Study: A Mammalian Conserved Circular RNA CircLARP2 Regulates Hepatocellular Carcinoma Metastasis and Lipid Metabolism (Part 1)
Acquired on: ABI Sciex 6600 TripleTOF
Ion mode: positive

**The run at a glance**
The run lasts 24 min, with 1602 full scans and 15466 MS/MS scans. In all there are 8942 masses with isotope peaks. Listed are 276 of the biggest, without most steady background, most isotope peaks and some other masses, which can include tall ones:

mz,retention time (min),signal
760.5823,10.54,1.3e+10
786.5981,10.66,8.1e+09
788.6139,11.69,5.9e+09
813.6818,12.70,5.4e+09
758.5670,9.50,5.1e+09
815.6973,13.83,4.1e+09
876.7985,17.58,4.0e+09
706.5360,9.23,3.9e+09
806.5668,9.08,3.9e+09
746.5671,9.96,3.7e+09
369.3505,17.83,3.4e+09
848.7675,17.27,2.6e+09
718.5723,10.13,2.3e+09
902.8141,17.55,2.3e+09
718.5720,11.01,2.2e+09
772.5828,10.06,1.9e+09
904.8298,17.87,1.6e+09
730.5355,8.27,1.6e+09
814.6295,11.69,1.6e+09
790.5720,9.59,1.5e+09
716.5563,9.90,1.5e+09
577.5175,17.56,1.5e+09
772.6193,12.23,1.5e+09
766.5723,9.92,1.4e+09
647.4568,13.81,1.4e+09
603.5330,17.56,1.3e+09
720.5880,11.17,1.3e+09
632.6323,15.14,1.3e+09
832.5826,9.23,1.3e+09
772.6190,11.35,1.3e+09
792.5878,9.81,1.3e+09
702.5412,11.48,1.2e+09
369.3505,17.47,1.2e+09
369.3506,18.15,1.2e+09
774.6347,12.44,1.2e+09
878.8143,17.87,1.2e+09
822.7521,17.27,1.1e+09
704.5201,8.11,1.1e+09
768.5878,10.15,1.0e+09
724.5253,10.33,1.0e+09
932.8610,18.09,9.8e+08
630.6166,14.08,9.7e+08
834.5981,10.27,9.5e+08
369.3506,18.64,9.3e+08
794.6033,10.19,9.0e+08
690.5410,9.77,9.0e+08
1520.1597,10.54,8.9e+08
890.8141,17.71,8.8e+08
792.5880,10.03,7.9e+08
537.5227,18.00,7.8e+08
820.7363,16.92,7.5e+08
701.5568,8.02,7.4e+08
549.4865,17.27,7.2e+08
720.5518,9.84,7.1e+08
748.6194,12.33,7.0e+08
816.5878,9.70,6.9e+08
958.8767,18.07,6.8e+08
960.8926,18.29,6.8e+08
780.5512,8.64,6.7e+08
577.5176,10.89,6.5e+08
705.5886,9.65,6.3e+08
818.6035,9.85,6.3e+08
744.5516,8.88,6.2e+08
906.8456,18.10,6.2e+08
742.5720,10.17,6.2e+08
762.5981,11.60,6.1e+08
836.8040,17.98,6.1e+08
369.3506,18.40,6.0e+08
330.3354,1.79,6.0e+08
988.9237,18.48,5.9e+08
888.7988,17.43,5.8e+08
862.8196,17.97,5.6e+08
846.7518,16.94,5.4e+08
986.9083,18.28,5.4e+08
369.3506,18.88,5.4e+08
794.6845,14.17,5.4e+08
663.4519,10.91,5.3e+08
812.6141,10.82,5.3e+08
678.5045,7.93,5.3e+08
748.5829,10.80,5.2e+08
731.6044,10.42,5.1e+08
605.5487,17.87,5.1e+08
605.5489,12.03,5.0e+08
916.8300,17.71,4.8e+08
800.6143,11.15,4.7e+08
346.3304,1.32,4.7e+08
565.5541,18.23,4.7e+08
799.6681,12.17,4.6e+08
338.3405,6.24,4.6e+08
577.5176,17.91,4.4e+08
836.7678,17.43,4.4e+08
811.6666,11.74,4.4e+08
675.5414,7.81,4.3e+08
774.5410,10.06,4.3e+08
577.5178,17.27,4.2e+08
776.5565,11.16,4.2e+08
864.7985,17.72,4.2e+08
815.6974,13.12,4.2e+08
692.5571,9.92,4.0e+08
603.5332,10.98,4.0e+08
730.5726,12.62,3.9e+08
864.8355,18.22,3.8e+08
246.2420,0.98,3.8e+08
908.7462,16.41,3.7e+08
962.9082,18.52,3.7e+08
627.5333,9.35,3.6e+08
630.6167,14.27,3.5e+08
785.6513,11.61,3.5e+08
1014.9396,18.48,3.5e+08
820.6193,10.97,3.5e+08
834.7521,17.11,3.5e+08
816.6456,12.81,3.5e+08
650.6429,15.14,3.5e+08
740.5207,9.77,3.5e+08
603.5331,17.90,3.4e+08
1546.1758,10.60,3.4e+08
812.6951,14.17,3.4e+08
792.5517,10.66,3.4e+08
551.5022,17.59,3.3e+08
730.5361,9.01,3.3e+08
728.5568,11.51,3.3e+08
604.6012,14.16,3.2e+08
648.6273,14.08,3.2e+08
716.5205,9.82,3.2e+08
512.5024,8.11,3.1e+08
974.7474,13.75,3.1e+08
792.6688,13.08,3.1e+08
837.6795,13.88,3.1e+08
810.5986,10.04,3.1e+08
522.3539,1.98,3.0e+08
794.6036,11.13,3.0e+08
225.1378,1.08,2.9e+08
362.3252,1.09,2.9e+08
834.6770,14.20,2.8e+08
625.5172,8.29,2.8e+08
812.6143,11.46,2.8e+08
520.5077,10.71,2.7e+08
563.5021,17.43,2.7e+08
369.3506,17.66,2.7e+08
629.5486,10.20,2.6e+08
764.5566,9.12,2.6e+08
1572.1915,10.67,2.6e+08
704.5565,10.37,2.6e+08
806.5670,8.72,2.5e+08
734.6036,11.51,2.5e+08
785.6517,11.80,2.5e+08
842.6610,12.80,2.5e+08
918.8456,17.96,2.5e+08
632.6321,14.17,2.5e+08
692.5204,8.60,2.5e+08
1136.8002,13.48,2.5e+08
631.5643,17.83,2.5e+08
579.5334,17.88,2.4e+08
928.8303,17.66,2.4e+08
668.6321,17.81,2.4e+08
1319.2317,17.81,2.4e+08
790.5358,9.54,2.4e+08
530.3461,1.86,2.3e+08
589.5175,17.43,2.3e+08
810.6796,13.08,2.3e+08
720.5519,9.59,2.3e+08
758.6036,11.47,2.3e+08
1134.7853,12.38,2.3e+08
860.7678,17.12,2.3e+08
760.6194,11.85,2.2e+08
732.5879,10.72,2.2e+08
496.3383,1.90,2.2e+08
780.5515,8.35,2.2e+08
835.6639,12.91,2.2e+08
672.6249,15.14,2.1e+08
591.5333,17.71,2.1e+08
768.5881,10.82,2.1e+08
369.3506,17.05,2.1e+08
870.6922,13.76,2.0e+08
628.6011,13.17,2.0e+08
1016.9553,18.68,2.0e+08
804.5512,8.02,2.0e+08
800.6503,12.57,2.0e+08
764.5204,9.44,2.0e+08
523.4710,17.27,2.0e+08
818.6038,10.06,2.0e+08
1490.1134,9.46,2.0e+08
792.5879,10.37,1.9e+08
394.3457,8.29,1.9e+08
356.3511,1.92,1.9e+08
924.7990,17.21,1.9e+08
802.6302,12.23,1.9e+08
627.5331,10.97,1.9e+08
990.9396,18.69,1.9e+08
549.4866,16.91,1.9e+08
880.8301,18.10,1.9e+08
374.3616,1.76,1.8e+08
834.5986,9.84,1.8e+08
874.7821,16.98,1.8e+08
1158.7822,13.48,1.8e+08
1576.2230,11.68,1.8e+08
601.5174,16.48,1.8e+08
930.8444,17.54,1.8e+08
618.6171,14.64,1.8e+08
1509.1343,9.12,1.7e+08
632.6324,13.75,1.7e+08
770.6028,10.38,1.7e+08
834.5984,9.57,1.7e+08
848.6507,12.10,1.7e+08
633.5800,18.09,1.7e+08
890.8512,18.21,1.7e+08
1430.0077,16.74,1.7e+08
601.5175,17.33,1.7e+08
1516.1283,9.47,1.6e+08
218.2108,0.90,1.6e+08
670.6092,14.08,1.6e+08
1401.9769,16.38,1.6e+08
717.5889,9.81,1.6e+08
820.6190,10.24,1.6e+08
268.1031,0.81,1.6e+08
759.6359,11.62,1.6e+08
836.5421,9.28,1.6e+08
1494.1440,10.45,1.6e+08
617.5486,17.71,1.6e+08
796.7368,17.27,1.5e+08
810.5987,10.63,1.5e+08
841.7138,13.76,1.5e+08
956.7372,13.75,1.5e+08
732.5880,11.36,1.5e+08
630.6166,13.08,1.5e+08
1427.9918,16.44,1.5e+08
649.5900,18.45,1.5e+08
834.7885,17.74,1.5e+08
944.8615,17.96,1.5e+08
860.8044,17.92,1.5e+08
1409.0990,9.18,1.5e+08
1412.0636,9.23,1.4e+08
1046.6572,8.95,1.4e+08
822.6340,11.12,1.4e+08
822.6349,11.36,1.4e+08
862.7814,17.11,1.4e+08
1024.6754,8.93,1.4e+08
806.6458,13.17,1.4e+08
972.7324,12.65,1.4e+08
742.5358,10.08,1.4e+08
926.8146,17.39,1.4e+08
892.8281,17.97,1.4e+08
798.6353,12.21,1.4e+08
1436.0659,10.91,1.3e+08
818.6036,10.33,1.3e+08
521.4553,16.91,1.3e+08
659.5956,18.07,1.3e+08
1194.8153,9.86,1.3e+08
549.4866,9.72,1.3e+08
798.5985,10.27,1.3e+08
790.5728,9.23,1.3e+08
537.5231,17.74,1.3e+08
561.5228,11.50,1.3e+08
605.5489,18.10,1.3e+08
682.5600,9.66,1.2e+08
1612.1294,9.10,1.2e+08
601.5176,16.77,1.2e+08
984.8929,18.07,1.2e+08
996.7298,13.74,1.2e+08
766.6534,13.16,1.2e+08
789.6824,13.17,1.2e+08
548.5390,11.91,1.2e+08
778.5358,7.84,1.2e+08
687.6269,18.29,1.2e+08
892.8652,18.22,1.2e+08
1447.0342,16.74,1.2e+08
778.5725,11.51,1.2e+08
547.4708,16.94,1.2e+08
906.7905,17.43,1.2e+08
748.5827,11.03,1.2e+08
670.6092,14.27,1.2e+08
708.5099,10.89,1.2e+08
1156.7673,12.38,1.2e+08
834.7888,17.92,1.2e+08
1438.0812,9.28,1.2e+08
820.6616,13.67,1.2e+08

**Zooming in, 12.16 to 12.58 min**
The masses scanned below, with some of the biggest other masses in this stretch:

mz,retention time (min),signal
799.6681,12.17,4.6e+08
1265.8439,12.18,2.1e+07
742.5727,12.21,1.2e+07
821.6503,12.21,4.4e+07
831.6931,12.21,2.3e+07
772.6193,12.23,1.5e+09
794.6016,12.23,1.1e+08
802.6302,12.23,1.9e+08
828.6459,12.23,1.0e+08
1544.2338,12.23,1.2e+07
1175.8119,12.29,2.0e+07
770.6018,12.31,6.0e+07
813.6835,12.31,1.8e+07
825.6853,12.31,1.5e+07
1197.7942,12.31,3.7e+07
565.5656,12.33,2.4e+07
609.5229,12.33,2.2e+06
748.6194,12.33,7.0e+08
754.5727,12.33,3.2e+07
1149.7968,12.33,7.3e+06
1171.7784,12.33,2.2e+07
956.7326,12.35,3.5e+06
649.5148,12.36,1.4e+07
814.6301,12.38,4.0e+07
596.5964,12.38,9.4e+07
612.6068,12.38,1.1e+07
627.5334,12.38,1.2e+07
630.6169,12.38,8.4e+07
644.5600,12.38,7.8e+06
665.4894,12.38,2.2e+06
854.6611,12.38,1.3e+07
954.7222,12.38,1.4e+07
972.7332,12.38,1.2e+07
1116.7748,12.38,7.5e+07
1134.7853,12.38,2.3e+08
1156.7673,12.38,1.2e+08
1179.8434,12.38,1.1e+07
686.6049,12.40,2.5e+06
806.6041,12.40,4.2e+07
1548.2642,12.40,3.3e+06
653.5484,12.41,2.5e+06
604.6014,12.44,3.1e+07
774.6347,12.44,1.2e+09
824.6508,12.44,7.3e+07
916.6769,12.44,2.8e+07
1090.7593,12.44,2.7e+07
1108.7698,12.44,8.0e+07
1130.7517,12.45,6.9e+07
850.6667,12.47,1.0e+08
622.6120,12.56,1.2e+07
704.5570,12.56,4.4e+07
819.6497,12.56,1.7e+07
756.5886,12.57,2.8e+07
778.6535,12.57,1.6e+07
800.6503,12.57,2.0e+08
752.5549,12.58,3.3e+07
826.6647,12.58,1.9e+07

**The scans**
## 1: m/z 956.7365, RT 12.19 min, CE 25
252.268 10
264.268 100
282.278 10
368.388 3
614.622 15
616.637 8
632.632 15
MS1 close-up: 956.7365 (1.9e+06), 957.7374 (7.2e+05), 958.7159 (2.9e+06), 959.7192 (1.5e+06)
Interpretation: Tentatively the lipid Hex2Cer 42:1;O2 (C54H103NO13, [M+H-H2O]+).
Peaks: 252.268 = C17H34N+; 264.268 = C18H34N+; 282.278 = C18H36NO+; 614.622 = C42H80NO+; 616.637 = C42H82NO+; 632.632 = C42H82NO2+

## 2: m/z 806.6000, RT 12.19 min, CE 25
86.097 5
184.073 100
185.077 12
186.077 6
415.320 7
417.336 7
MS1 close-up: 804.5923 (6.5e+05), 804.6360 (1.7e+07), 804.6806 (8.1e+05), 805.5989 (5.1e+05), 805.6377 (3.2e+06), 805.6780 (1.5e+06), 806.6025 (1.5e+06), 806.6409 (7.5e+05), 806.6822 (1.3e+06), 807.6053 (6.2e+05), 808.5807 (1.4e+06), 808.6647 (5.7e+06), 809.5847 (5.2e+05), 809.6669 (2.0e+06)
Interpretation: Composition C45H86NNaO7P+; not identified further. Class: Glycerophospholipids. This ion alone may not settle the call.
Peaks: 86.097 = C5H12N+; 417.336 = C27H45O3+

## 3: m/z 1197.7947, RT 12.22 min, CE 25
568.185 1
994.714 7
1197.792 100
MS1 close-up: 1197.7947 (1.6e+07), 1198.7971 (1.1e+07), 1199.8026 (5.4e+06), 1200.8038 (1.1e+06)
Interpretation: Tentatively CCCCCCCCC=CCCCCCCCCCCCCCC(=O)NC(COC1OC(CO)C(OC2OC(CO)C(O)C(OC3OC(CO)C(O)C(O)C3NC(C)=O)C2O)C(O)C1O)C(O)C=CCCCCCCCCCCCCC or a related isomer (C62H114N2O18, [M+Na]+).

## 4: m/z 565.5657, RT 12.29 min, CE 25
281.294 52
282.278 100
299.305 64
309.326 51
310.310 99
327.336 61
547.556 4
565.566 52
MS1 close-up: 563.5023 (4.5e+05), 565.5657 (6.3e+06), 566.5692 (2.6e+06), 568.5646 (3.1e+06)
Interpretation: Likely N-[2-(hexadecanoylamino)ethyl]octadecanamide, CCCCCCCCCCCCCCCCCC(=O)NCCNC(=O)CCCCCCCCCCCCCCC or a close isomer (C36H72N2O2, [M+H]+). Class: Fatty Acyls.
Peaks: 281.294 = C18H37N2+; 282.278 = C18H36NO+; 299.305 = C18H39N2O+; 309.326 = C20H41N2+; 310.310 = C20H40NO+; 327.336 = C20H43N2O+; 547.556 = C36H71N2O+ (loss of H2O); 565.566 = C36H73N2O2+ precursor

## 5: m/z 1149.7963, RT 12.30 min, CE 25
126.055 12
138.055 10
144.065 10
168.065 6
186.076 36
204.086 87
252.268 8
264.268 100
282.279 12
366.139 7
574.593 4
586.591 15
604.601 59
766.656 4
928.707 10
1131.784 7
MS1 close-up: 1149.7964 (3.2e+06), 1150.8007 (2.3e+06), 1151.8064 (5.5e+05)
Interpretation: Ion C60H113N2O18+, likely [M+H]+ of C60H112N2O18; structure open. Class: Sphingolipids.
Peaks: 126.055 = C6H8NO2+; 138.055 = C7H8NO2+; 144.065 = C6H10NO3+; 168.065 = C8H10NO3+; 186.076 = C8H12NO4+; 204.086 = C8H14NO5+; 252.268 = C17H34N+; 264.268 = C18H34N+; 282.279 = C18H36NO+; 366.139 = C14H24NO10+; 766.656 = C46H88NO7+; 928.707 = C52H98NO12+
Ranked candidates for C60H112N2O18 [M+H]+: GA2 d18:1/22:0, CCCCCCCCCCCCCC=CC(O)C(COC1OC(CO)C(OC2OC(CO)C(OC3OC(CO)C(O)C(O)C3NC(C)=O)C(O)C2O)C(O)C1O)NC(=O)CCCCCCCCCCCCCCCCCCCCC, p=0.15; CCCCCCCCCCCCCC=CC(O)C(COC1OC(CO)C(OC2OC(CO)C(O)C(OC3OC(CO)C(O)C(O)C3NC(C)=O)C2O)C(O)C1O)NC(=O)CCCCCCCCCCCCCCCCCCCCC, p=0.10; none of these, p=0.75

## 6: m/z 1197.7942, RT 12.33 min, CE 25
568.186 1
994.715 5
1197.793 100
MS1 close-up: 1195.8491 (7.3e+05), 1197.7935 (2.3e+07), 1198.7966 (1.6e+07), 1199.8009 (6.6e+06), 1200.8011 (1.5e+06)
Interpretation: Tentatively CCCCCCCCC=CCCCCCCCCCCCCCC(=O)NC(COC1OC(CO)C(OC2OC(CO)C(O)C(OC3OC(CO)C(O)C(O)C3NC(C)=O)C2O)C(O)C1O)C(O)C=CCCCCCCCCCCCCC or a related isomer (C62H114N2O18, [M+Na]+).
Peaks: 994.715 = C54H101NNaO13+; 1197.793 = C62H114N2NaO18+ precursor

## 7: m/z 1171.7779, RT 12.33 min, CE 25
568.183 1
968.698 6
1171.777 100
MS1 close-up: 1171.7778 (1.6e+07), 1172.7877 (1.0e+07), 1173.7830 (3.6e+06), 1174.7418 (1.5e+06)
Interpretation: Appears at about the same time as scan 5, and together they fit one molecule, C60H112N2O18, as [M+H]+ there and [M+Na]+ here. The ion is then C60H112N2NaO18+.
Peaks: 968.698 = C52H99NNaO13+; 1171.777 = C60H112N2NaO18+ precursor
Ranked candidates for C60H112N2O18 [M+Na]+: GA2 d18:1/22:0, CCCCCCCCCCCCCC=CC(O)C(COC1OC(CO)C(OC2OC(CO)C(OC3OC(CO)C(O)C(O)C3NC(C)=O)C(O)C2O)C(O)C1O)NC(=O)CCCCCCCCCCCCCCCCCCCCC, p=0.06; GA2 d20:0/20:1, CCCCCCCCC=CCCCCCCCCCC(=O)NC(COC1OC(CO)C(OC2OC(CO)C(OC3OC(CO)C(O)C(O)C3NC(C)=O)C(O)C2O)C(O)C1O)C(O)CCCCCCCCCCCCCCCCC, p=0.04; CCCCCCCCCCCCCC=CC(O)C(COC1OC(CO)C(OC2OC(CO)C(O)C(OC3OC(CO)C(O)C(O)C3NC(C)=O)C2O)C(O)C1O)NC(=O)CCCCCCCCCCCCCCCCCCCCC, p=0.03; none of these, p=0.87

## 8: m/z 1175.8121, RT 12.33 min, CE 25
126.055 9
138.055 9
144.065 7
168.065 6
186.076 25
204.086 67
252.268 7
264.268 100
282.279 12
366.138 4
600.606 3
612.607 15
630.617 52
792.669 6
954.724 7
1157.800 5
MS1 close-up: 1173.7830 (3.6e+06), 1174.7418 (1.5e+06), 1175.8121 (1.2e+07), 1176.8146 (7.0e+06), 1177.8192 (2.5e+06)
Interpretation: Comes out with scan 3, and together they fit one molecule, C62H114N2O18, as [M+Na]+ there and [M+H]+ here. Tentatively GA2 d18:1/24:1, CCCCCCCCC=CCCCCCCCCCCCCCC(=O)NC(COC1OC(CO)C(OC2OC(CO)C(OC3OC(CO)C(O)C(O)C3NC(C)=O)C(O)C2O)C(O)C1O)C(O)C=CCCCCCCCCCCCCC or a related isomer (C62H114N2O18, [M+H]+). Class: Sphingolipids.
Peaks: 126.055 = C6H8NO2+; 138.055 = C7H8NO2+; 144.065 = C6H10NO3+; 168.065 = C8H10NO3+; 186.076 = C8H12NO4+; 204.086 = C8H14NO5+; 252.268 = C17H34N+; 264.268 = C18H34N+; 282.279 = C18H36NO+; 954.724 = C54H100NO12+; 1157.800 = C62H113N2O17+ (loss of H2O)
Ranked candidates for C62H114N2O18 [M+H]+: GA2 d18:1/24:1, CCCCCCCCC=CCCCCCCCCCCCCCC(=O)NC(COC1OC(CO)C(OC2OC(CO)C(OC3OC(CO)C(O)C(O)C3NC(C)=O)C(O)C2O)C(O)C1O)C(O)C=CCCCCCCCCCCCCC, p=0.11; CCCCCCCCC=CCCCCCCCCCCCCCC(=O)NC(COC1OC(CO)C(OC2OC(CO)C(O)C(OC3OC(CO)C(O)C(O)C3NC(C)=O)C2O)C(O)C1O)C(O)C=CCCCCCCCCCCCCC, p=0.09; none of these, p=0.80

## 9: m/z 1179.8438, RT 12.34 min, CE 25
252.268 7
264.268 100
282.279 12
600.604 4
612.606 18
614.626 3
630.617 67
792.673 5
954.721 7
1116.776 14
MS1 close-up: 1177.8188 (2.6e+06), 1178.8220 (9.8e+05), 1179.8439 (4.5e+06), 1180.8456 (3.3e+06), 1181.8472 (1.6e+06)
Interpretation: Tentatively CCCCCCCCC=CCCCCCCCC(=O)NC(COC1OC(CO)C(OC2OC(CO)C(OC3OC(CO)C(O)C(O)C3O)C(O)C2O)C(O)C1O)C(O)C=CCCCCCCCCCCCCCCCCCCCCC or a related isomer (C62H115NO18, [M+NH4]+). Class: Sphingolipids.
Peaks: 252.268 = C17H34N+; 264.268 = C18H34N+; 282.279 = C18H36NO+; 792.673 = C48H90NO7+; 1116.776 = C60H110NO17+

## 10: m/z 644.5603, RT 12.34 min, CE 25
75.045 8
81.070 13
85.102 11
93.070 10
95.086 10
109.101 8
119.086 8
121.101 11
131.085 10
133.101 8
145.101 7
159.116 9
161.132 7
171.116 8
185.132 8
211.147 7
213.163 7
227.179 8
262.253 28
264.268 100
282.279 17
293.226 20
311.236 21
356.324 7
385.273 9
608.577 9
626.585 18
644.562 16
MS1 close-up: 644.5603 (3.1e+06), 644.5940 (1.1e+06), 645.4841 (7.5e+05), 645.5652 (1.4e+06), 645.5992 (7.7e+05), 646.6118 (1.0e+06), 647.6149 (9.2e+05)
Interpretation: Tentative composition C41H74NO4+. Class: Glycerolipids.
Peaks: 75.045 = C3H7O2+; 81.070 = C6H9+; 85.102 = C6H13+; 93.070 = C7H9+; 95.086 = C7H11+; 109.101 = C8H13+; 119.086 = C9H11+; 121.101 = C9H13+; 131.085 = C10H11+; 133.101 = C10H13+; 145.101 = C11H13+; 159.116 = C12H15+; 161.132 = C12H17+; 171.116 = C13H15+; 185.132 = C14H17+; 211.147 = C16H19+; 213.163 = C16H21+; 227.179 = C17H23+; 262.253 = C18H32N+; 264.268 = C18H34N+; 282.279 = C18H36NO+; 293.226 = C22H29+; 644.562 = C41H74NO4+ precursor

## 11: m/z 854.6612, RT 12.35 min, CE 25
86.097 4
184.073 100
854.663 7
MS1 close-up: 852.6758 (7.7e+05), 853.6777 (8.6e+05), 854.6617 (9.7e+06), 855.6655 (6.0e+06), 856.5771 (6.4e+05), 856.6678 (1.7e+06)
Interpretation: Tentative composition C49H93NO8P+.
Peaks: 184.073 = C5H15NO4P+; 854.663 = C49H93NO8P+ precursor

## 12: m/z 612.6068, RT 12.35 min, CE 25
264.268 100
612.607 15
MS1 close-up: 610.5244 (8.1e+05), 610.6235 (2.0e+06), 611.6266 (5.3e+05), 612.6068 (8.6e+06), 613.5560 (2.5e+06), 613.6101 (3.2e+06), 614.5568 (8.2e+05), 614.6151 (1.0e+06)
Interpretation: Tentatively the lipid Cer 42:2;O2 (C42H81NO3, [M+H-2H2O]+). This ion alone may not settle the call.
Peaks: 264.268 = C18H34N+; 612.607 = C42H78NO+ precursor

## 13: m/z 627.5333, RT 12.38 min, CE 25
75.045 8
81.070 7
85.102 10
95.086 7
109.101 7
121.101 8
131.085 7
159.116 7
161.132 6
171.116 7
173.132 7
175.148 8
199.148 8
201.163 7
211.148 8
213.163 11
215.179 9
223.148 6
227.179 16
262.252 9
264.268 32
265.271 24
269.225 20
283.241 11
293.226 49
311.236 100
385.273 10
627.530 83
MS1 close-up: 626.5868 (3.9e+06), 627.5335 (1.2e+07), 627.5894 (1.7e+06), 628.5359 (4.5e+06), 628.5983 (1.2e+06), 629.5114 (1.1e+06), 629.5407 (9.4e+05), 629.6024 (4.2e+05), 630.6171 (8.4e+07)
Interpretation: Small ions: 173.132 C13H17+, 171.116 C13H15+, 131.085 C10H11+, 121.101 C9H13+, 109.101 C8H13+, 95.086 C7H11+, 85.102 C6H13+, 81.070 C6H9+, 75.045 C3H7O2+.

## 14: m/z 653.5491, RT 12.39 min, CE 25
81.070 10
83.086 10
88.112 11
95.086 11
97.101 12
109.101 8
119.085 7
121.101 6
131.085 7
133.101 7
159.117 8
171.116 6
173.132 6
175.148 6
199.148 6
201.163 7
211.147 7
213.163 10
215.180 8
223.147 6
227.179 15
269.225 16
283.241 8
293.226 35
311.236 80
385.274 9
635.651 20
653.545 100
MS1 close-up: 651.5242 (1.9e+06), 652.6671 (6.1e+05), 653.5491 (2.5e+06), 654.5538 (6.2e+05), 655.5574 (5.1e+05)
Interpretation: Small ions: 171.116 C13H15+, 159.117 C12H15+, 131.085 C10H11+, 121.101 C9H13+, 119.085 C9H11+, 109.101 C8H13+, 97.101 C7H13+, 95.086 C7H11+, 88.112 C5H14N+, 83.086 C6H11+, 81.070 C6H9+.

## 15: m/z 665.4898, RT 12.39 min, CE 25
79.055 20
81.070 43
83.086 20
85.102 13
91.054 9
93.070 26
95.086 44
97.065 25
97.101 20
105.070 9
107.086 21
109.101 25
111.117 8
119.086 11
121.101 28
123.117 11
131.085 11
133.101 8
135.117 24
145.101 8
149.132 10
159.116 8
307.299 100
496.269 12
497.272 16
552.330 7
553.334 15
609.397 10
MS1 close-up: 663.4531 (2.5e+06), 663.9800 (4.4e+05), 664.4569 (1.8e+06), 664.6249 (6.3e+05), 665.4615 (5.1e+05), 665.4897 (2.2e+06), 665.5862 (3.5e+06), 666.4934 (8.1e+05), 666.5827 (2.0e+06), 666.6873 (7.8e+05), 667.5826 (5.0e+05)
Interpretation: Tentative composition C41H70KO4+. The spectrum may be mixed.
Peaks: 79.055 = C6H7+; 81.070 = C6H9+; 83.086 = C6H11+; 85.102 = C6H13+; 91.054 = C7H7+; 93.070 = C7H9+; 95.086 = C7H11+; 97.065 = C6H9O+; 97.101 = C7H13+; 105.070 = C8H9+; 107.086 = C8H11+; 109.101 = C8H13+; 111.117 = C8H15+; 119.086 = C9H11+; 121.101 = C9H13+; 123.117 = C9H15+; 131.085 = C10H11+; 133.101 = C10H13+; 135.117 = C10H15+; 145.101 = C11H13+; 149.132 = C11H17+; 159.116 = C12H15+; 307.299 = C21H39O+

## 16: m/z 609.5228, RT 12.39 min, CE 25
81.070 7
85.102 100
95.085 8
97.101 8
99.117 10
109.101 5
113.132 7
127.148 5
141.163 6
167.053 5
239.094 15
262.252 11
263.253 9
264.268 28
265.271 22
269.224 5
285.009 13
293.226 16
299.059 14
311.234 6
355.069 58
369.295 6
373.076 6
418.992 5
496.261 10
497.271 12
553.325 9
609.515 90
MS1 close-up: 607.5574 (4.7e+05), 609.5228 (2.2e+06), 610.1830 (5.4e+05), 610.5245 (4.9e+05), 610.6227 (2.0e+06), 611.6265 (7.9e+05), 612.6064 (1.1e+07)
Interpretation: Small ions: 109.101 C8H13+, 99.117 C7H15+, 97.101 C7H13+, 95.085 C7H11+, 85.102 C6H13+, 81.070 C6H9+.

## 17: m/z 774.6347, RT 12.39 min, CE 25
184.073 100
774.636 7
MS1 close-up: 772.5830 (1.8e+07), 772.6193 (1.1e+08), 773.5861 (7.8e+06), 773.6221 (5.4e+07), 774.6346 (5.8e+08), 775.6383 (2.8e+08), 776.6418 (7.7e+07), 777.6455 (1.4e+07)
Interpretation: [M+H]+ of PC O-36:1, C44H88NO7P.
Peaks: 184.073 = C5H15NO4P+; 774.636 = C44H89NO7P+ precursor

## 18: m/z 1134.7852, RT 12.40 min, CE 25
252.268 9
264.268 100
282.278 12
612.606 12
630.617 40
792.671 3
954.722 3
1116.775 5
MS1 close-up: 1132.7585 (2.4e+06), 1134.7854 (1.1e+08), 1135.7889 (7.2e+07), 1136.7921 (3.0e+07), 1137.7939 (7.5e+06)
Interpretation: Ion C60H112NO18+, likely [M+H]+ of C60H111NO18; structure open. Class: Sphingolipids.
Peaks: 252.268 = C17H34N+; 264.268 = C18H34N+; 282.278 = C18H36NO+; 630.617 = C42H80NO2+; 1116.775 = C60H110NO17+ (loss of H2O)

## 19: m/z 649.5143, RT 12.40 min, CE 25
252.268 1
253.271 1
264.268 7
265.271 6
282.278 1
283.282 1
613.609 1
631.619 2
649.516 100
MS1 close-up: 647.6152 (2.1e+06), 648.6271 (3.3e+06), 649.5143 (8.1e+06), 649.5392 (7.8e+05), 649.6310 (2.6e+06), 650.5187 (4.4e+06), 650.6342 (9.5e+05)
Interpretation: Tentative composition C41H70NaO4+. This ion alone may not settle the call.

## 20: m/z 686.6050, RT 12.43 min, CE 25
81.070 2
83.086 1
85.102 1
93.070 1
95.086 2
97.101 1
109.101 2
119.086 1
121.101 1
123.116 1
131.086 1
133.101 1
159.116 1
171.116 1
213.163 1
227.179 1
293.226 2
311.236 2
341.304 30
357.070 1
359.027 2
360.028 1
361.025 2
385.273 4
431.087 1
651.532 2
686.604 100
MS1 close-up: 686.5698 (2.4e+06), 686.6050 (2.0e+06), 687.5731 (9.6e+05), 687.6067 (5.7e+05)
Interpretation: Candidate ion formulas, none certain: C44H80NO4+ 0.29. Small ions: 109.101 C8H13+, 95.086 C7H11+, 81.070 C6H9+. The spectrum may be mixed.

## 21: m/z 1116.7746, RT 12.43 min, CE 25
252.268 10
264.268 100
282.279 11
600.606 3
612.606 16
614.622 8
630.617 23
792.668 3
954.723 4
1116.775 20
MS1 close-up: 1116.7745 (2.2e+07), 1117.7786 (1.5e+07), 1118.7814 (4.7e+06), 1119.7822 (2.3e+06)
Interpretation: Elutes with scan 18, and the two masses fit one molecule, C60H111NO18, as [M+H]+ there and [M+H-H2O]+ here. Tentatively iGb3Cer d18:1/24:1, CCCCCCCCC=CCCCCCCCCCCCCCC(=O)NC(COC1OC(CO)C(OC2OC(CO)C(O)C(OC3OC(CO)C(O)C(O)C3O)C2O)C(O)C1O)C(O)C=CCCCCCCCCCCCCC or a related isomer (C60H111NO18, [M+H-H2O]+). Class: Sphingolipids.
Peaks: 252.268 = C17H34N+; 264.268 = C18H34N+; 282.279 = C18H36NO+; 614.622 = C42H80NO+; 630.617 = C42H80NO2+; 1116.775 = C60H110NO17+ precursor

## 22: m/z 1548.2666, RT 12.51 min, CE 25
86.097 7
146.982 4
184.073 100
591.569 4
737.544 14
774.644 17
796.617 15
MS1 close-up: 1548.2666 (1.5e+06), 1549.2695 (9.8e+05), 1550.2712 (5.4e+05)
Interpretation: Elutes with scan 17, and together they fit one molecule, C44H88NO7P, as [M+H]+ there and [2M+H]+ here. Likely the lipid PC O-36:1 (C44H88NO7P, [2M+H]+). This ion alone may not settle the call.
Peaks: 86.097 = C5H12N+; 184.073 = C5H15NO4P+

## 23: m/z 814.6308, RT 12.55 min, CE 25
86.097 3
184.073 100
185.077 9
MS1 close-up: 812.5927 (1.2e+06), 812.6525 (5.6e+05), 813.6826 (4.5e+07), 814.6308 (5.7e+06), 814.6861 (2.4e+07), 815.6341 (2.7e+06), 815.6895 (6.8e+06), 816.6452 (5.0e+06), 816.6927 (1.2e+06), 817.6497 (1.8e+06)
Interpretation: Ion C46H89NO8P+, likely [M+H]+ of C46H88NO8P; structure open. Class: Glycerophospholipids.
Peaks: 184.073 = C5H15NO4P+

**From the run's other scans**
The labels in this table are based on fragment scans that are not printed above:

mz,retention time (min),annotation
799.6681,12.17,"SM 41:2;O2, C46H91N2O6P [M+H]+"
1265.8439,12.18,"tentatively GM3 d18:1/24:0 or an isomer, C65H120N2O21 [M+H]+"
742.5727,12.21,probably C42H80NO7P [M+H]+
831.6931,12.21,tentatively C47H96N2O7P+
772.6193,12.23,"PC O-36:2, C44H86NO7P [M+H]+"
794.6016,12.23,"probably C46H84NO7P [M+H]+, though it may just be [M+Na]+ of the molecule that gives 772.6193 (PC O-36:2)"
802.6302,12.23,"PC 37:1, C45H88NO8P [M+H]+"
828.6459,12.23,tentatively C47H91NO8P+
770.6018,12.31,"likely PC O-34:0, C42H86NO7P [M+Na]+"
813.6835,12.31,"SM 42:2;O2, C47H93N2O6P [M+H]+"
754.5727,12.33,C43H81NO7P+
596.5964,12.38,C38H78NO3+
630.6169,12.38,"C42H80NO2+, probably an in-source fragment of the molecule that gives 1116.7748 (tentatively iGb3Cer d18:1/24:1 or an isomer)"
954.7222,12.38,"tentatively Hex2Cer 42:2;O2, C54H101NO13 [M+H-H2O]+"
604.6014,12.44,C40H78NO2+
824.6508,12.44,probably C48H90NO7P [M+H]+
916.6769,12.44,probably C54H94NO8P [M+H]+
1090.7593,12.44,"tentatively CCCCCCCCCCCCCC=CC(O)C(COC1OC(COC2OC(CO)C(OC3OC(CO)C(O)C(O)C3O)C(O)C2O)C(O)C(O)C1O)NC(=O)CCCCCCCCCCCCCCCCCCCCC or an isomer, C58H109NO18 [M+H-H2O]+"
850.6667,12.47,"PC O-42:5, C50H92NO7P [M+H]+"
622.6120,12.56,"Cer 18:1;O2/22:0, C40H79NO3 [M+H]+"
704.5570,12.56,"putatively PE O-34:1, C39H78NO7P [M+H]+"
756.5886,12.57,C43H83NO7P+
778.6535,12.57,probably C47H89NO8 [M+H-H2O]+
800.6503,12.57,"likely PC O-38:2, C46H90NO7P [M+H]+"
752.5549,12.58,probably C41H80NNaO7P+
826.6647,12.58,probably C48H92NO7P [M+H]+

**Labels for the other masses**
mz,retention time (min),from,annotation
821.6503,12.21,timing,probably [M+Na]+ of the molecule that gives 799.6681 (SM 41:2;O2)
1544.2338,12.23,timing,probably [2M+H]+ of the molecule that gives 772.6193 (PC O-36:2)
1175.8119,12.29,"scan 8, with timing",probably [M+H]+ of the molecule that gives 1197.7942 (C62H114N2O18)
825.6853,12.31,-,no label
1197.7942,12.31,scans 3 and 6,"tentatively CCCCCCCCC=CCCCCCCCCCCCCCC(=O)NC(COC1OC(CO)C(OC2OC(CO)C(O)C(OC3OC(CO)C(O)C(O)C3NC(C)=O)C2O)C(O)C1O)C(O)C=CCCCCCCCCCCCCC or an isomer, C62H114N2O18 [M+Na]+"
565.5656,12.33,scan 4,"likely N-[2-(hexadecanoylamino)ethyl]octadecanamide or an isomer, C36H72N2O2 [M+H]+, usually a lab contaminant"
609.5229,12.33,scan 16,no label
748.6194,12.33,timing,probably [M+H]+ of the molecule that gives 770.6018 (likely PC O-34:0)
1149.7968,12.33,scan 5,probably C60H112N2O18 [M+H]+
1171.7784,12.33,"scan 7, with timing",probably [M+Na]+ of the molecule that gives 1149.7968 (C60H112N2O18)
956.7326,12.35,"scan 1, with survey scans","probably an isotope peak of 954.7222, and not the ion that its scan alone suggests"
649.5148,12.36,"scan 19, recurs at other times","tentatively C41H70NaO4+ (perhaps background, or a peak's tail)"
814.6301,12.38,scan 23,probably C46H88NO8P [M+H]+
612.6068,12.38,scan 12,"tentatively Cer 42:2;O2, C42H81NO3 [M+H-2H2O]+"
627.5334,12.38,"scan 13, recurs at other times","no label (perhaps background, or a peak's tail)"
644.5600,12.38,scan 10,tentatively C41H74NO4+
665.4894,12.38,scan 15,tentatively C41H70KO4+ (the spectrum may be mixed)
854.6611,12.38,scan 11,tentatively C49H93NO8P+
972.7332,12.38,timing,probably [M+H]+ of the molecule that gives 954.7222 (tentatively Hex2Cer 42:2;O2)
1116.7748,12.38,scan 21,"tentatively iGb3Cer d18:1/24:1 or an isomer, C60H111NO18 [M+H-H2O]+"
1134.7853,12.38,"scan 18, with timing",probably [M+H]+ of the molecule that gives 1116.7748 (tentatively iGb3Cer d18:1/24:1 or an isomer)
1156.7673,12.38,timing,probably [M+Na]+ of the molecule that gives 1116.7748 (tentatively iGb3Cer d18:1/24:1 or an isomer)
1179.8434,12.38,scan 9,"tentatively CCCCCCCCC=CCCCCCCCC(=O)NC(COC1OC(CO)C(OC2OC(CO)C(OC3OC(CO)C(O)C(O)C3O)C(O)C2O)C(O)C1O)C(O)C=CCCCCCCCCCCCCCCCCCCCCC or an isomer, C62H115NO18 [M+NH4]+"
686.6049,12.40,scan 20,no label
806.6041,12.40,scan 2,probably C45H86NNaO7P+
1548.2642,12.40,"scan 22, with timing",probably [2M+H]+ of the molecule that gives 774.6347 (PC O-36:1)
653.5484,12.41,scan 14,no label
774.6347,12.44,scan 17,"PC O-36:1, C44H88NO7P [M+H]+"
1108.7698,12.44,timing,probably [M+H]+ of the molecule that gives 1090.7593 (C58H109NO18)
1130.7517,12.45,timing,probably [M+Na]+ of the molecule that gives 1090.7593 (C58H109NO18)
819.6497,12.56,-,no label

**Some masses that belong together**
- At 12.17 min, 2 masses probably come from one molecule, SM 41:2;O2 (C46H91N2O6P): 799.6681 [M+H]+ and 821.6503 [M+Na]+.
- At 12.23 min, 2 masses probably come from one molecule, PC O-36:2 (C44H86NO7P): 772.6193 [M+H]+ and 1544.2338 [2M+H]+.
- At 12.31 min, 2 masses probably come from one molecule, likely PC O-34:0 (C42H86NO7P): 770.6018 [M+Na]+ and 748.6194 [M+H]+.
- At 12.31 min, 2 masses probably come from one molecule, tentatively CCCCCCCCC=CCCCCCCCCCCCCCC(=O)NC(COC1OC(CO)C(OC2OC(CO)C(O)C(OC3OC(CO)C(O)C(O)C3NC(C)=O)C2O)C(O)C1O)C(O)C=CCCCCCCCCCCCCC or an isomer (C62H114N2O18): 1197.7942 [M+Na]+ and 1175.8119 [M+H]+.
- At 12.33 min, 2 masses probably come from one molecule, C60H112N2O18: 1149.7968 [M+H]+ and 1171.7784 [M+Na]+.
- At 12.38 min, 4 masses probably come from one molecule, tentatively iGb3Cer d18:1/24:1 or an isomer (C60H111NO18): 1116.7748 [M+H-H2O]+, 1134.7853 [M+H]+, 1156.7673 [M+Na]+ and 630.6169 fragment.
- At 12.38 min, 2 masses probably come from one molecule, tentatively Hex2Cer 42:2;O2 (C54H101NO13): 954.7222 [M+H-H2O]+ and 972.7332 [M+H]+.
- At 12.44 min, 2 masses probably come from one molecule, PC O-36:1 (C44H88NO7P): 774.6347 [M+H]+ and 1548.2642 [2M+H]+.
- At 12.44 min, 3 masses probably come from one molecule, tentatively CCCCCCCCCCCCCC=CC(O)C(COC1OC(COC2OC(CO)C(OC3OC(CO)C(O)C(O)C3O)C(O)C2O)C(O)C(O)C1O)NC(=O)CCCCCCCCCCCCCCCCCCCCC or an isomer (C58H109NO18): 1090.7593 [M+H-H2O]+, 1108.7698 [M+H]+ and 1130.7517 [M+Na]+.